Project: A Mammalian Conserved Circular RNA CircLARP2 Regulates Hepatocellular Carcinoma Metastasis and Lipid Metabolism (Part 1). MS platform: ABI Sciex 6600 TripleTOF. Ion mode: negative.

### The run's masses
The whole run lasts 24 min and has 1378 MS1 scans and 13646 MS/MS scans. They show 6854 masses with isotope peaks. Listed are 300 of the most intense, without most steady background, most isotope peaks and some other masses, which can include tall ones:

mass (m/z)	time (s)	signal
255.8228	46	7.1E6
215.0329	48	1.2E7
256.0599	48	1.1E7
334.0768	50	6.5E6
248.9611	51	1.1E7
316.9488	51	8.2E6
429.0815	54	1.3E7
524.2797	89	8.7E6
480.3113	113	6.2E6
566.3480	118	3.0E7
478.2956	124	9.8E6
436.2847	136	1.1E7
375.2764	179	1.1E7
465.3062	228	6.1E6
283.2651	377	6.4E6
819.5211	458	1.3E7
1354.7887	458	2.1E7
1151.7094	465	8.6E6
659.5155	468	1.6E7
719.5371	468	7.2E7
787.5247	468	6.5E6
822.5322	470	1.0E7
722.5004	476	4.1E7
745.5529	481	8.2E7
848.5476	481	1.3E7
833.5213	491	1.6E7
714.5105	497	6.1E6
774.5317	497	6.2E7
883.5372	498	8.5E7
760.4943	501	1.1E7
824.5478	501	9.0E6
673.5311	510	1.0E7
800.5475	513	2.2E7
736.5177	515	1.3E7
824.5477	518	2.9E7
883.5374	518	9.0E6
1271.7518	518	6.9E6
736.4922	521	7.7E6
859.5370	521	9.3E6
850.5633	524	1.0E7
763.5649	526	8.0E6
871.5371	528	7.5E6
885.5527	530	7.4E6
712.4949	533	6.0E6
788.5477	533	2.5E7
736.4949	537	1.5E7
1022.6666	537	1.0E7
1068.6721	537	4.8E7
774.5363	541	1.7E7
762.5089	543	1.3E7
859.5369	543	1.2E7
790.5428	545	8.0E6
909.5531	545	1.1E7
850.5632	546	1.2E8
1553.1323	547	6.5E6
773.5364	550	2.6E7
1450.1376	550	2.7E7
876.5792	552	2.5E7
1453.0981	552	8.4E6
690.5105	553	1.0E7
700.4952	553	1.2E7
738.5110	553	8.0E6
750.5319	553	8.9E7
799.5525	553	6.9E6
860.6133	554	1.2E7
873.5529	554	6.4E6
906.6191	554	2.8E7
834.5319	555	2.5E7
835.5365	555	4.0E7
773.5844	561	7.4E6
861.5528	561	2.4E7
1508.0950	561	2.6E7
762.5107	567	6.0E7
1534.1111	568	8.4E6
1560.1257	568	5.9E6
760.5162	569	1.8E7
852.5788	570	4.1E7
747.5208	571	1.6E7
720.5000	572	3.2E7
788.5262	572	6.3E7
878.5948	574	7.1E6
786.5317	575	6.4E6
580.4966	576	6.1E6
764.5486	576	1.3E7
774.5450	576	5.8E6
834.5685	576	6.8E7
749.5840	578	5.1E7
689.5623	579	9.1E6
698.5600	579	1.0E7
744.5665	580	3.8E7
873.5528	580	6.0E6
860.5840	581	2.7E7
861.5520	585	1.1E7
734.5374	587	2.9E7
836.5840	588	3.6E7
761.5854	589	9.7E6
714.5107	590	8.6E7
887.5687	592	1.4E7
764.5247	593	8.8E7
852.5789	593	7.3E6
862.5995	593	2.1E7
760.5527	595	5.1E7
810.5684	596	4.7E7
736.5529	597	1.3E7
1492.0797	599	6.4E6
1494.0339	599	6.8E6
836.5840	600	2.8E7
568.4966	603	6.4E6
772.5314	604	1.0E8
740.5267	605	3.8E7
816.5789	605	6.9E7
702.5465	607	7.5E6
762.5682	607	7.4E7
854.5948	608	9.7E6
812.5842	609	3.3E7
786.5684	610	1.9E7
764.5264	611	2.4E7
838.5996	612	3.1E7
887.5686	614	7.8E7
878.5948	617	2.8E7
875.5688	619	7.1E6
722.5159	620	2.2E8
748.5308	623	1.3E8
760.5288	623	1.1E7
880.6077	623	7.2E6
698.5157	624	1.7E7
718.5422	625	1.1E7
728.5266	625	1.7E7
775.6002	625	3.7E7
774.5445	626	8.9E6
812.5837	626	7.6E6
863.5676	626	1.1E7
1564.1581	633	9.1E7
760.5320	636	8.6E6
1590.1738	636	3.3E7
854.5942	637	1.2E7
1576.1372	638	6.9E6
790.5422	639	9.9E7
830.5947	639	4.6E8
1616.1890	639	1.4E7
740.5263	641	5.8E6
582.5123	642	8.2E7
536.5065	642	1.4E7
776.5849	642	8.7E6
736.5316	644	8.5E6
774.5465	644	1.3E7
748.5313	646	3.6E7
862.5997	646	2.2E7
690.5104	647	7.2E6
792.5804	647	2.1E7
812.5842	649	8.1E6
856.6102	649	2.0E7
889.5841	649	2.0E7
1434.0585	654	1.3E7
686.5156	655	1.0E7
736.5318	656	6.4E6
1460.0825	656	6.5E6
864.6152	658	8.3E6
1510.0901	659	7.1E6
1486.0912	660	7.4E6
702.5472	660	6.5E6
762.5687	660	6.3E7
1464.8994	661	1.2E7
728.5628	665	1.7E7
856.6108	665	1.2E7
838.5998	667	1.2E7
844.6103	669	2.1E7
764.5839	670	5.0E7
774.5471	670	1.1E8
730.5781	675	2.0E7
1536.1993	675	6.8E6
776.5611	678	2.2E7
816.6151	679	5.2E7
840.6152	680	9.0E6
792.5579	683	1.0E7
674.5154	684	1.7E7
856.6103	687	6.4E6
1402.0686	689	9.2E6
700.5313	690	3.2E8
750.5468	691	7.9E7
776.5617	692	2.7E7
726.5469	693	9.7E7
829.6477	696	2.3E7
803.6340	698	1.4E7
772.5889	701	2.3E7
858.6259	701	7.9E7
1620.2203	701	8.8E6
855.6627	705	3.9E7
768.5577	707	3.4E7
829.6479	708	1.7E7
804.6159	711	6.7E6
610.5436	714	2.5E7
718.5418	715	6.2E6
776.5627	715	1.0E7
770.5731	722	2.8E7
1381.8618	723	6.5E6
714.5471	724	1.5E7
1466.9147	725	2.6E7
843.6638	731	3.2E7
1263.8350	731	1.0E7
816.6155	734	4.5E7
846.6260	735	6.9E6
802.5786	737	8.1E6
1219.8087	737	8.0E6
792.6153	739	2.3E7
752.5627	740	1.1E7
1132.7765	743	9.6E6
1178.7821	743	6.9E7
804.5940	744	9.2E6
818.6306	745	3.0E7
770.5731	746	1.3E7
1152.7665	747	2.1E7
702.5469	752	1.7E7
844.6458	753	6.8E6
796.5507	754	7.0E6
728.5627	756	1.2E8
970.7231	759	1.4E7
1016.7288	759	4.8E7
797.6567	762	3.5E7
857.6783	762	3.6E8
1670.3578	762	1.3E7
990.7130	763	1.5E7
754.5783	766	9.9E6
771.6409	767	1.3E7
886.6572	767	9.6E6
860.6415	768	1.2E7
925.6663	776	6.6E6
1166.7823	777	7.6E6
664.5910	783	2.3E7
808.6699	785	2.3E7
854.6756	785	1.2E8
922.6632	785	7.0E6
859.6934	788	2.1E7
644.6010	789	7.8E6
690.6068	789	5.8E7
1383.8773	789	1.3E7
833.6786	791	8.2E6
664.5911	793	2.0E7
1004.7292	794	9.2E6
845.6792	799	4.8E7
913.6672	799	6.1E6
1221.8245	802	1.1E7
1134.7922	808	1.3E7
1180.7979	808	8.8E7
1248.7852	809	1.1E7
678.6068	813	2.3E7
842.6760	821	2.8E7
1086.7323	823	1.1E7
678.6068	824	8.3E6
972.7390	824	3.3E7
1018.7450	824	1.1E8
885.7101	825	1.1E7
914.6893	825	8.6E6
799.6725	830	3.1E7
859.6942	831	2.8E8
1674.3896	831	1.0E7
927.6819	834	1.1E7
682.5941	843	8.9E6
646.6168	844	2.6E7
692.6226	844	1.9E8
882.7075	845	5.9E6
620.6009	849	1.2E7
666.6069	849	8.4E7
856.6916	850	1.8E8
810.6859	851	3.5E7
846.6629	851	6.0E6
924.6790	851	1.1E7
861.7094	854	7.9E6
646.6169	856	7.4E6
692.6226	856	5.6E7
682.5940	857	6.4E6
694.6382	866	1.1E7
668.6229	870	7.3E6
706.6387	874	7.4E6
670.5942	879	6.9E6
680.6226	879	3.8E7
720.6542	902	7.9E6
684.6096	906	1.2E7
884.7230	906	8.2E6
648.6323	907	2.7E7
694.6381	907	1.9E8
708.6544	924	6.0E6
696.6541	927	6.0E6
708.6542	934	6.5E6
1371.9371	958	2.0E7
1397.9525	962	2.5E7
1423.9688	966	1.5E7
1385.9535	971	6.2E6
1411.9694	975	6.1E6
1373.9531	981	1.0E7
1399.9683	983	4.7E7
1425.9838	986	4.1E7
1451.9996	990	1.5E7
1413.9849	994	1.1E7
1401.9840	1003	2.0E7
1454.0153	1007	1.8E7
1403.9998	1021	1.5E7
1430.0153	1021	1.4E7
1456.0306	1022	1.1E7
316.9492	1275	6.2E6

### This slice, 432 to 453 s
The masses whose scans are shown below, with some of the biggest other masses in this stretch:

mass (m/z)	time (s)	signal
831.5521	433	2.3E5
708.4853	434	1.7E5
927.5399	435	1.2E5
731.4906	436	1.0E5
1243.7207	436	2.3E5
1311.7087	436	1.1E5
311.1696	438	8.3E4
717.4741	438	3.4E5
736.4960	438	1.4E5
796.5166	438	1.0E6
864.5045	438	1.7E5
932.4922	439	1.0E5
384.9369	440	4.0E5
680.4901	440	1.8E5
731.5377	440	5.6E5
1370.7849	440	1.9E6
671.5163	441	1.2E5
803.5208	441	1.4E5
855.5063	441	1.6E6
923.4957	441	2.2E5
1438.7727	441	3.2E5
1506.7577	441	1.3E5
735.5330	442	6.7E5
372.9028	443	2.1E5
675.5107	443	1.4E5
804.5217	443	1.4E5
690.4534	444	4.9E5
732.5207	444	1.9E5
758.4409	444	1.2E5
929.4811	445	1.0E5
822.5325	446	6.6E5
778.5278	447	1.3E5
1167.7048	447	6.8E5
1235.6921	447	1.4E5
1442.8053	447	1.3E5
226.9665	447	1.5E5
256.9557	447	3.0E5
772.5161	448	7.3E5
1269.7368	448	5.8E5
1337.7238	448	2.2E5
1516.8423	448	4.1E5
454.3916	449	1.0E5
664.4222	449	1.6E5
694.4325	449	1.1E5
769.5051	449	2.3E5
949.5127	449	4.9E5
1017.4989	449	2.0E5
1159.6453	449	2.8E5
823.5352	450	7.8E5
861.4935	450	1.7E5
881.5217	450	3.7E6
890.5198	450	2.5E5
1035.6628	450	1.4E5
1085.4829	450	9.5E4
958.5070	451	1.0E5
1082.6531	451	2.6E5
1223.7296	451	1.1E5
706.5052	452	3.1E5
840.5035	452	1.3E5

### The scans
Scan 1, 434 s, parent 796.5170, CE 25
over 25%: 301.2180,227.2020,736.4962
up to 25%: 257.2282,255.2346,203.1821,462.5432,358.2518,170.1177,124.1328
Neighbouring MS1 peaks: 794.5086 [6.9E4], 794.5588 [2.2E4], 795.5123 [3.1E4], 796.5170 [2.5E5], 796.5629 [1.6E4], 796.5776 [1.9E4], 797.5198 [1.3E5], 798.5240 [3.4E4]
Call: The fragments point to phosphatidylcholine: PC 14:0_20:5, C42H74NO8P, [M+HCOO]-. Double-bond positions are not determined.
Peak assignments: 203.1821 C15H23-; 227.2020 C14H27O2-; 255.2346 C16H31O2-; 257.2282 C19H29-; 301.2180 C20H29O2-; 358.2518 C19H37NO3P-; 736.4962 C41H71NO8P- (C2H4O2 lost)

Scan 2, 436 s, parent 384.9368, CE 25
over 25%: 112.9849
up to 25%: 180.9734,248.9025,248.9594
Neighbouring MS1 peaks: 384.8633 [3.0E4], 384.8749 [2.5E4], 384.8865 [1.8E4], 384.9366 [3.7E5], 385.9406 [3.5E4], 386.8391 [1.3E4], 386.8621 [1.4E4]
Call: Likely salt cluster ion: C6O6F9Na2-. Confidence 0.96.

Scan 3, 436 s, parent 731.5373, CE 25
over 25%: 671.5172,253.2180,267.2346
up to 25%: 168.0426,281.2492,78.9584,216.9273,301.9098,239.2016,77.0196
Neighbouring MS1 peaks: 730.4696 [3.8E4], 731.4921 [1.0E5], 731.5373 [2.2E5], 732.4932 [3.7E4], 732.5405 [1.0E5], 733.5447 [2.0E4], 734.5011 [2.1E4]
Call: Lipid: SM 33:2;O2 (C38H75N2O6P, [M+HCOO]-). Sum composition; the individual chains are not resolved.
Peak assignments: 78.9584 O3P-; 168.0426 C8H8O4-•; 253.2180 C16H29O2-; 267.2346 C17H31O2-; 281.2492 C18H33O2-; 671.5172 C37H72N2O6P- (C2H4O2 lost)

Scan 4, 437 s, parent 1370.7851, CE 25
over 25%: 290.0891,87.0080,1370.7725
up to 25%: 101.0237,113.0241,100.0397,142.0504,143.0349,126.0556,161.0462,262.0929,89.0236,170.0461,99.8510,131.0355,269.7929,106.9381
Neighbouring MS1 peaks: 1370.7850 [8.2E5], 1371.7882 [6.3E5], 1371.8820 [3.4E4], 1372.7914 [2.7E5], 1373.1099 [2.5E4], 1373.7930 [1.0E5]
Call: Ion formula probably C65H116N3O27-. Confidence 0.66.
Chance of each structure for C65H117N3O27 [M-H]-: GM2 t18:0/16:1, CCCCCCC=CCCCCCCCC(=O)NC(COC1OC(CO)C(OC2OC(CO)C(OC3OC(CO)C(O)C(O)C3NC(C)=O)C(OC3(C(=O)O)CC(O)C(NC(C)=O)C(C(O)C(O)CO)O3)C2O)C(O)C1O)C(O)C(O)CCCCCCCCCCCCCC, p=0.29; none of these, p=0.71
Peak assignments: 100.0397 C4H6NO2-; 113.0241 C5H5O3-; 126.0556 C6H8NO2-; 131.0355 C5H7O4-; 142.0504 C6H8NO3-; 143.0349 C6H7O4-; 161.0462 C6H9O5-; 170.0461 C7H8NO4-; 290.0891 C11H16NO8-; 1370.7725 C65H116N3O27- (precursor)

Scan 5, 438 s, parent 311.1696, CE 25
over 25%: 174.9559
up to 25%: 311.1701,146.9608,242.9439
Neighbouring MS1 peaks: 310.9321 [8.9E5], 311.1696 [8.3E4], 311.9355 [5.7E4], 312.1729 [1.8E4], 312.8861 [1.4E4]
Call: Ion formula probably C17H27O3S-. This spectrum alone may not be enough to confirm it. Much of the strong signal is not assigned to this ion. The spectrum may be mixed.

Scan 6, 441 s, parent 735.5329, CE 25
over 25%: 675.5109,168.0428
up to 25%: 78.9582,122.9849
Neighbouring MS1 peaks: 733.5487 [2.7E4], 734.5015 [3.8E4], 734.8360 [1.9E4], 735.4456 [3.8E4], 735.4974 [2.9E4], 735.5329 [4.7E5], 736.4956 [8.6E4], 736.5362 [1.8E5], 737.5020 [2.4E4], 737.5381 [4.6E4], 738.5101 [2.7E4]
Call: Ion C38H76N2O9P-, likely [M+HCOO]- of C37H75N2O7P; structure open. Confidence 0.72.
Peak assignments: 168.0428 C4H11NO4P-; 675.5109 C36H72N2O7P- (C2H4O2 lost)

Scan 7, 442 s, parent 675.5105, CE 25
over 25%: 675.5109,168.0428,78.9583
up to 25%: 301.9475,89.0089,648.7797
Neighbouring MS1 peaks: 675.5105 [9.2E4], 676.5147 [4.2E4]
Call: Elutes with scan 6, which has this ion among its fragments, so it may be a piece broken off in the ion source. Going by this scan only: Tentatively the lipid SM 31:1;O3 (C36H73N2O7P, [M-H]-). Confidence 0.57.
Peak assignments: 78.9583 O3P-; 168.0428 C4H11NO4P-; 675.5109 C36H72N2O7P- (precursor)

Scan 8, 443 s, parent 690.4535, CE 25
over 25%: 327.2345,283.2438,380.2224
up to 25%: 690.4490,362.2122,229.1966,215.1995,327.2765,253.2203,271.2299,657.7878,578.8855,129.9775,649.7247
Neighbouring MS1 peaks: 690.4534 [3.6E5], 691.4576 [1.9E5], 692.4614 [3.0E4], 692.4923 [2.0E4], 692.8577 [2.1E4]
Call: Tentatively the lipid PE O-34:7 (C39H66NO7P, [M-H]-). Confidence 0.59.
Peak assignments: 229.1966 C17H25-; 283.2438 C21H31-; 327.2345 C22H31O2-; 362.2122 C17H33NO5P-; 380.2224 C17H35NO6P-; 690.4490 C39H65NO7P- (precursor)

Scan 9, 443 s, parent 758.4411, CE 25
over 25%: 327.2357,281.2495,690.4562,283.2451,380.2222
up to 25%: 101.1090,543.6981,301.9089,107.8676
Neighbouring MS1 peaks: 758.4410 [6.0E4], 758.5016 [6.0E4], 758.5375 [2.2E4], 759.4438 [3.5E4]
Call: Elutes with scan 8, and the two masses fit one molecule, C39H66NO7P, as [M-H]- there and [M-H+HCOONa]- here. The ion is then C40H66NNaO9P-.

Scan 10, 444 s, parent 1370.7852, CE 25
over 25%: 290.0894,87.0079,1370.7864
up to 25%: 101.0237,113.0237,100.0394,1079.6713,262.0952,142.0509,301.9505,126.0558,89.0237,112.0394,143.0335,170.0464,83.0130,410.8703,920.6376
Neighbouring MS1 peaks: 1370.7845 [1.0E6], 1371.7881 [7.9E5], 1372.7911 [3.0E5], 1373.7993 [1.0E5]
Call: Ion formula probably C65H116N3O27-. Confidence 0.66.
Chance of each structure for C65H117N3O27 [M-H]-: GM2 t18:0/16:1, CCCCCCC=CCCCCCCCC(=O)NC(COC1OC(CO)C(OC2OC(CO)C(OC3OC(CO)C(O)C(O)C3NC(C)=O)C(OC3(C(=O)O)CC(O)C(NC(C)=O)C(C(O)C(O)CO)O3)C2O)C(O)C1O)C(O)C(O)CCCCCCCCCCCCCC, p=0.29; none of these, p=0.71
Peak assignments: 126.0558 C6H8NO2-; 142.0509 C6H8NO3-; 170.0464 C7H8NO4-; 290.0894 C11H16NO8-; 1079.6713 C50H99N2O22-; 1370.7864 C65H116N3O27- (precursor)

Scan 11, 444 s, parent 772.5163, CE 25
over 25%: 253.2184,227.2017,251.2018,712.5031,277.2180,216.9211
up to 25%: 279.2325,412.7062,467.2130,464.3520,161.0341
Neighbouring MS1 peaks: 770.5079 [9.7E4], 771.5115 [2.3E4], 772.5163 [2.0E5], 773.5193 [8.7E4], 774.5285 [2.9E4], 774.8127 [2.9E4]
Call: [M+HCOO]- of PC 32:3, C40H74NO8P. Confidence 0.95.
Peak assignments: 227.2017 C14H27O2-; 251.2018 C16H27O2-; 253.2184 C16H29O2-; 277.2180 C18H29O2-; 464.3520 C24H51NO5P-

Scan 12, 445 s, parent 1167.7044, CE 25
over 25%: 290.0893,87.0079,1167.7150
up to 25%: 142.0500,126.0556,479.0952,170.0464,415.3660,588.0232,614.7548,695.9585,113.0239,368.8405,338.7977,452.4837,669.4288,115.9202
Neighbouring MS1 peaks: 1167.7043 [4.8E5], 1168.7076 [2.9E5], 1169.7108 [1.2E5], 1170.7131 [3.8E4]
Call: Ion formula probably C57H103N2O22-. Confidence 0.70.
Peak assignments: 126.0556 C6H8NO2-; 170.0464 C7H8NO4-; 290.0893 C11H16NO8-; 1167.7150 C57H103N2O22- (precursor)

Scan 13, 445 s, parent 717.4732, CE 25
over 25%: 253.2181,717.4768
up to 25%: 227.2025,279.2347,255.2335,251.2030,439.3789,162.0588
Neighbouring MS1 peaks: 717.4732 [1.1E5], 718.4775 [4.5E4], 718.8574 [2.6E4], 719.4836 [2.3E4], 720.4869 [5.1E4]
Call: Ion C38H70O10P-, likely [M-H]- of C38H71O10P; structure open. Confidence 0.97.
Peak assignments: 227.2025 C14H27O2-; 251.2030 C16H27O2-; 253.2181 C16H29O2-; 255.2335 C16H31O2-; 279.2347 C18H31O2-; 717.4768 C38H70O10P- (precursor)

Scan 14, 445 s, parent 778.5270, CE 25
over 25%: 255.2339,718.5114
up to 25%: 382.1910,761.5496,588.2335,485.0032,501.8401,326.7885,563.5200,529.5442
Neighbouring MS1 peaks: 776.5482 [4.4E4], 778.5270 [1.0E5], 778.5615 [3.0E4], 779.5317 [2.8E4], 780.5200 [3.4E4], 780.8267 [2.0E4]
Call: Ion formula probably C40H77NO11P-. This scan alone may not settle the call. Confidence 0.80.
Peak assignments: 255.2339 C16H31O2-; 563.5200 C33H72O4P-

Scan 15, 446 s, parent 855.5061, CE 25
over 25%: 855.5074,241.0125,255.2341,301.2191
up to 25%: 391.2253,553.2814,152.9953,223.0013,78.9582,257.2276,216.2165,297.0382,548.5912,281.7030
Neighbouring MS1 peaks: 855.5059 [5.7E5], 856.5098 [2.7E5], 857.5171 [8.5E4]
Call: Fragments are those of a phosphatidylinositol. Mass fits PI 16:0_20:5, C45H77O13P, as [M-H]-. Chain lengths come from the fragments; sn-positions and double-bond positions are open.
Peak assignments: 152.9953 C3H6O5P-; 223.0013 C6H8O7P-; 241.0125 C6H10O8P-; 255.2341 C16H31O2-; 257.2276 C19H29-; 297.0382 C9H14O9P-; 301.2191 C20H29O2-; 553.2814 C25H46O11P-; 855.5074 C45H76O13P- (precursor)

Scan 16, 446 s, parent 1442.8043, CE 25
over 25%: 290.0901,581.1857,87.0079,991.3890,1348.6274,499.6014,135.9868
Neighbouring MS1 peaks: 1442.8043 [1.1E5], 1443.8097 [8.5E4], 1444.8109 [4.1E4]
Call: The ion is C68H120N3O29-. This scan alone may not settle the call.

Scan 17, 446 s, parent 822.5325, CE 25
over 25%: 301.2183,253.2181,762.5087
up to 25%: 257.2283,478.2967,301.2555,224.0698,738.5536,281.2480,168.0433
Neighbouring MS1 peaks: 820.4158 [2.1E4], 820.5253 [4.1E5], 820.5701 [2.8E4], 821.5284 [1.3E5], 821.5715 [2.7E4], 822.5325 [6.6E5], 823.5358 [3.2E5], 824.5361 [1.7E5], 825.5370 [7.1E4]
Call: Level 3: PC 16:1_20:5 | C44H76NO8P | [M+HCOO]-. Chain lengths come from the fragments; sn-positions and double-bond positions are open.
Peak assignments: 224.0698 C7H15NO5P-; 253.2181 C16H29O2-; 257.2283 C19H29-; 301.2183 C20H29O2-; 301.2555 C21H33O-; 478.2967 C23H45NO7P-; 762.5087 C43H73NO8P- (C2H4O2 lost)

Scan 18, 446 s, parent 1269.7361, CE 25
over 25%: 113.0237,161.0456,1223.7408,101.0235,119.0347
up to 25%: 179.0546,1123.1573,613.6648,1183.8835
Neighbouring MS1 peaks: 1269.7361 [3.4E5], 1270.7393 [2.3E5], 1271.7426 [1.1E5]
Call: Ion formula probably C61H109N2O25-.

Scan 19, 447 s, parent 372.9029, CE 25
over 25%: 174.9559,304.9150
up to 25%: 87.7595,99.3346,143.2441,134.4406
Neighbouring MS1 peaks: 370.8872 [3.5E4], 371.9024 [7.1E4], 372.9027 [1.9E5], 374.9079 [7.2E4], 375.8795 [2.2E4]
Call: Reads as inorganic or metal-containing ion. This scan alone may not settle the call. Confidence 0.78.

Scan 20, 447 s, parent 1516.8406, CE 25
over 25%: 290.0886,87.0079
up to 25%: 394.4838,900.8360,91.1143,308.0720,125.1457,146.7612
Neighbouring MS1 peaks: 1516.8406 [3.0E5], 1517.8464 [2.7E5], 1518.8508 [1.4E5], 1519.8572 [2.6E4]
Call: Ion formula probably C71H126N3O31-. This scan alone may not settle the call. Confidence 0.70.
Chance of each structure: GM1 d18:1/16:0, CCCCCCCCCCCCCC=CC(O)C(COC1OC(CO)C(OC2OC(CO)C(OC3OC(CO)C(O)C(OC4OC(CO)C(O)C(O)C4O)C3NC(C)=O)C(OC3(C(=O)O)CC(O)C(NC(C)=O)C(C(O)C(O)CO)O3)C2O)C(O)C1O)NC(=O)CCCCCCCCCCCCCCC as [M-H]-, p=0.18; GM1 d20:0/14:1, CCCCC=CCCCCCCCC(=O)NC(COC1OC(CO)C(OC2OC(CO)C(OC3OC(CO)C(O)C(OC4OC(CO)C(O)C(O)C4O)C3NC(C)=O)C(OC3(C(=O)O)CC(O)C(NC(C)=O)C(C(O)C(O)CO)O3)C2O)C(O)C1O)C(O)CCCCCCCCCCCCCCCCC as [M-H]-, p=0.04; GD3 d18:1/18:0, CCCCCCCCCCCCCC=CC(O)C(COC1OC(CO)C(OC2OC(CO)C(O)C(OC3(C(=O)O)CC(O)C(NC(C)=O)C(C(O)C(CO)OC4(C(=O)O)CC(O)C(NC(C)=O)C(C(O)C(O)CO)O4)O3)C2O)C(O)C1O)NC(=O)CCCCCCCCCCCCCCCCC as [M+HCOO]-, p=0.04; none of these, p=0.74
Peak assignments: 290.0886 C11H16NO8-

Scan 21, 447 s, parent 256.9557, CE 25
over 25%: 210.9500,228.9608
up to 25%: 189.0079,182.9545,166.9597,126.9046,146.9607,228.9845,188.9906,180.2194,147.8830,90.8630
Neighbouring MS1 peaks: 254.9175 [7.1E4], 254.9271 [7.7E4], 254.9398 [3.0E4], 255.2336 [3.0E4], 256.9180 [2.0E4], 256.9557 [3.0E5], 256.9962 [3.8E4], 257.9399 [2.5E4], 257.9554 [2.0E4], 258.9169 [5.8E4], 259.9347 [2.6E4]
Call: Reads as inorganic or metal-containing ion. Confidence 0.80.

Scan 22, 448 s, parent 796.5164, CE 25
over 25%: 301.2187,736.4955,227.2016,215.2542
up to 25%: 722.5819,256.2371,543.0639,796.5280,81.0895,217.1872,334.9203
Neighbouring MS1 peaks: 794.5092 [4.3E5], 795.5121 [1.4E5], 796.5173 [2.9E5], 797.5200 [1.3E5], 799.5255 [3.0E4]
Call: Level 3: PC 14:0_20:5 | C42H74NO8P | [M+HCOO]-. Double-bond positions are not determined.
Peak assignments: 227.2016 C14H27O2-; 301.2187 C20H29O2-; 736.4955 C41H71NO8P- (C2H4O2 lost)

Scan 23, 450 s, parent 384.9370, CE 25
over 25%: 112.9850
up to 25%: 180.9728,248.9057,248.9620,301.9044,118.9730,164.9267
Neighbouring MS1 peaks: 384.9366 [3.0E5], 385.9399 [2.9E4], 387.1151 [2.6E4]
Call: Reads as inorganic or metal-containing ion. Confidence 0.80.

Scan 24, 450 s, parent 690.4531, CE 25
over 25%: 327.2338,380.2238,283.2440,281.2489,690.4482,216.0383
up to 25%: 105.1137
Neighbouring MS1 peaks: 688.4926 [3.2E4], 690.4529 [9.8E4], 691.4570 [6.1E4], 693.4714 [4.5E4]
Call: Tentatively the lipid PE O-34:7 (C39H66NO7P, [M-H]-). Confidence 0.58.
Peak assignments: 281.2489 C18H33O2-; 283.2440 C21H31-; 327.2338 C22H31O2-; 380.2238 C24H30NO3-; 690.4482 C39H65NO7P- (precursor)

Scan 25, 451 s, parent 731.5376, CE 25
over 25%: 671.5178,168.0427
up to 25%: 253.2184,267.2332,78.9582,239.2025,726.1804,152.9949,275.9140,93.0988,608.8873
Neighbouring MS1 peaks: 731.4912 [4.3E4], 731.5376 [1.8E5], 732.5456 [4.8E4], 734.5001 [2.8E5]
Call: Fragments are those of a sphingomyelin. Mass fits SM 33:2;O2, C38H75N2O6P, as [M+HCOO]-. Sum composition; the individual chains are not resolved.
Peak assignments: 168.0427 C4H11NO4P-; 239.2025 C15H27O2-; 253.2184 C16H29O2-; 267.2332 C17H31O2-

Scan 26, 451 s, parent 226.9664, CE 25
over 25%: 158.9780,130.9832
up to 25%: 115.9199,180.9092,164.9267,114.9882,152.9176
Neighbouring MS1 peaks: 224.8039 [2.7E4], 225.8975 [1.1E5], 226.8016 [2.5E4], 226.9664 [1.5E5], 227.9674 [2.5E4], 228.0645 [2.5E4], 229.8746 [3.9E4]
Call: Reads as inorganic or metal-containing ion. Confidence 0.80.

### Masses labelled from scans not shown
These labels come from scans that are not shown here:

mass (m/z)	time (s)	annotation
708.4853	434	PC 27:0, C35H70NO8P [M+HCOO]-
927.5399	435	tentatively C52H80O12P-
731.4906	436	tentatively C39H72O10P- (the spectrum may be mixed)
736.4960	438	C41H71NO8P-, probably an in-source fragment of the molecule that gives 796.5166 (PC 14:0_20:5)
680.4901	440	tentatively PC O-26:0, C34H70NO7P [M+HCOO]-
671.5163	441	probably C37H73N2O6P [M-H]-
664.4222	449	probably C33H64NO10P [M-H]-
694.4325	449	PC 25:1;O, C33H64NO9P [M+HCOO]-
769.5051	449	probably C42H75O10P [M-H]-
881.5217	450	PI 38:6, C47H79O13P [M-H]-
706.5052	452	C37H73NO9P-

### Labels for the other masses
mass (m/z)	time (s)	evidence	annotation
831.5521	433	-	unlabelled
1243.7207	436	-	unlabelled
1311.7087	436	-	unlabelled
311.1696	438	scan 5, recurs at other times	tentatively C17H27O3S- (the spectrum may be mixed) (perhaps background, or a peak's tail)
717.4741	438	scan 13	probably C38H71O10P [M-H]-
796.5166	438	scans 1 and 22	PC 14:0_20:5, C42H74NO8P [M+HCOO]-
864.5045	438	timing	probably [M+HCOO+HCOONa]- of the molecule that gives 796.5166 (PC 14:0_20:5)
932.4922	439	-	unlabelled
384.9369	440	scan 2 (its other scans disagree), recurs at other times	probably a salt cluster ion (perhaps background, or a peak's tail)
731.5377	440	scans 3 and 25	SM 33:2;O2, C38H75N2O6P [M+HCOO]-
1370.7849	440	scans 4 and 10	tentatively C65H116N3O27-
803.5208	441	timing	probably [M+HCOO+HCOONa]- of the molecule that gives 735.5330 (C37H75N2O7P)
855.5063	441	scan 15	PI 16:0_20:5, C45H77O13P [M-H]-
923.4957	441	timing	probably [M-H+HCOONa]- of the molecule that gives 855.5063 (PI 16:0_20:5)
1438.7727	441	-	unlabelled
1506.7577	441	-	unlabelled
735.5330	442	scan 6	probably C37H75N2O7P [M+HCOO]-
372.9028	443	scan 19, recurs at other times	probably an inorganic or metal-containing ion (perhaps background, or a peak's tail)
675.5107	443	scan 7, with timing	tentatively SM 31:1;O3, C36H73N2O7P [M-H]-, though it may just be an in-source fragment of the molecule that gives 735.5330 (C37H75N2O7P)
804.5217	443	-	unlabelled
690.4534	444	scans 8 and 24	tentatively PE O-34:7, C39H66NO7P [M-H]-
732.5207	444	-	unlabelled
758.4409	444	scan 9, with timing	probably [M-H+HCOONa]- of the molecule that gives 690.4534 (tentatively PE O-34:7)
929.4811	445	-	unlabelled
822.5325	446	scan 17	PC 16:1_20:5, C44H76NO8P [M+HCOO]-
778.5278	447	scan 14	tentatively C40H77NO11P-
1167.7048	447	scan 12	tentatively C57H103N2O22-
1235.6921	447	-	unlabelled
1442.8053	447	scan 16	probably C68H120N3O29-
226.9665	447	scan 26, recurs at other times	probably an inorganic or metal-containing ion (perhaps background, or a peak's tail)
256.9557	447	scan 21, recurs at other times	probably an inorganic or metal-containing ion (perhaps background, or a peak's tail)
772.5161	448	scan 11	PC 32:3, C40H74NO8P [M+HCOO]-
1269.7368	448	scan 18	tentatively C61H109N2O25-
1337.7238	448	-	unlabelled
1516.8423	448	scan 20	tentatively C71H126N3O31-
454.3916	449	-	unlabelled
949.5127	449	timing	probably [M-H+HCOONa]- of the molecule that gives 881.5217 (PI 38:6)
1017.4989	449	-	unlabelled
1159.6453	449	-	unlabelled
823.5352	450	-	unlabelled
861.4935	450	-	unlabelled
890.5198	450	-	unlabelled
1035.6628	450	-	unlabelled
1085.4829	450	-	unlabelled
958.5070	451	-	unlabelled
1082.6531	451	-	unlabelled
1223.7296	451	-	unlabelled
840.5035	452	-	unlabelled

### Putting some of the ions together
- At 438 s, 3 masses probably come from one molecule, PC 14:0_20:5 (C42H74NO8P): 796.5166 [M+HCOO]-, 864.5045 [M+HCOO+HCOONa]- and 736.4960 fragment.
- At 441 s, 2 masses probably come from one molecule, PI 16:0_20:5 (C45H77O13P): 855.5063 [M-H]- and 923.4957 [M-H+HCOONa]-.
- At 442 s, 2 masses probably come from one molecule, C37H75N2O7P: 735.5330 [M+HCOO]- and 803.5208 [M+HCOO+HCOONa]-.
- At 444 s, 2 masses probably come from one molecule, tentatively PE O-34:7 (C39H66NO7P): 690.4534 [M-H]- and 758.4409 [M-H+HCOONa]-.
- At 450 s, 2 masses probably come from one molecule, PI 38:6 (C47H79O13P): 881.5217 [M-H]- and 949.5127 [M-H+HCOONa]-.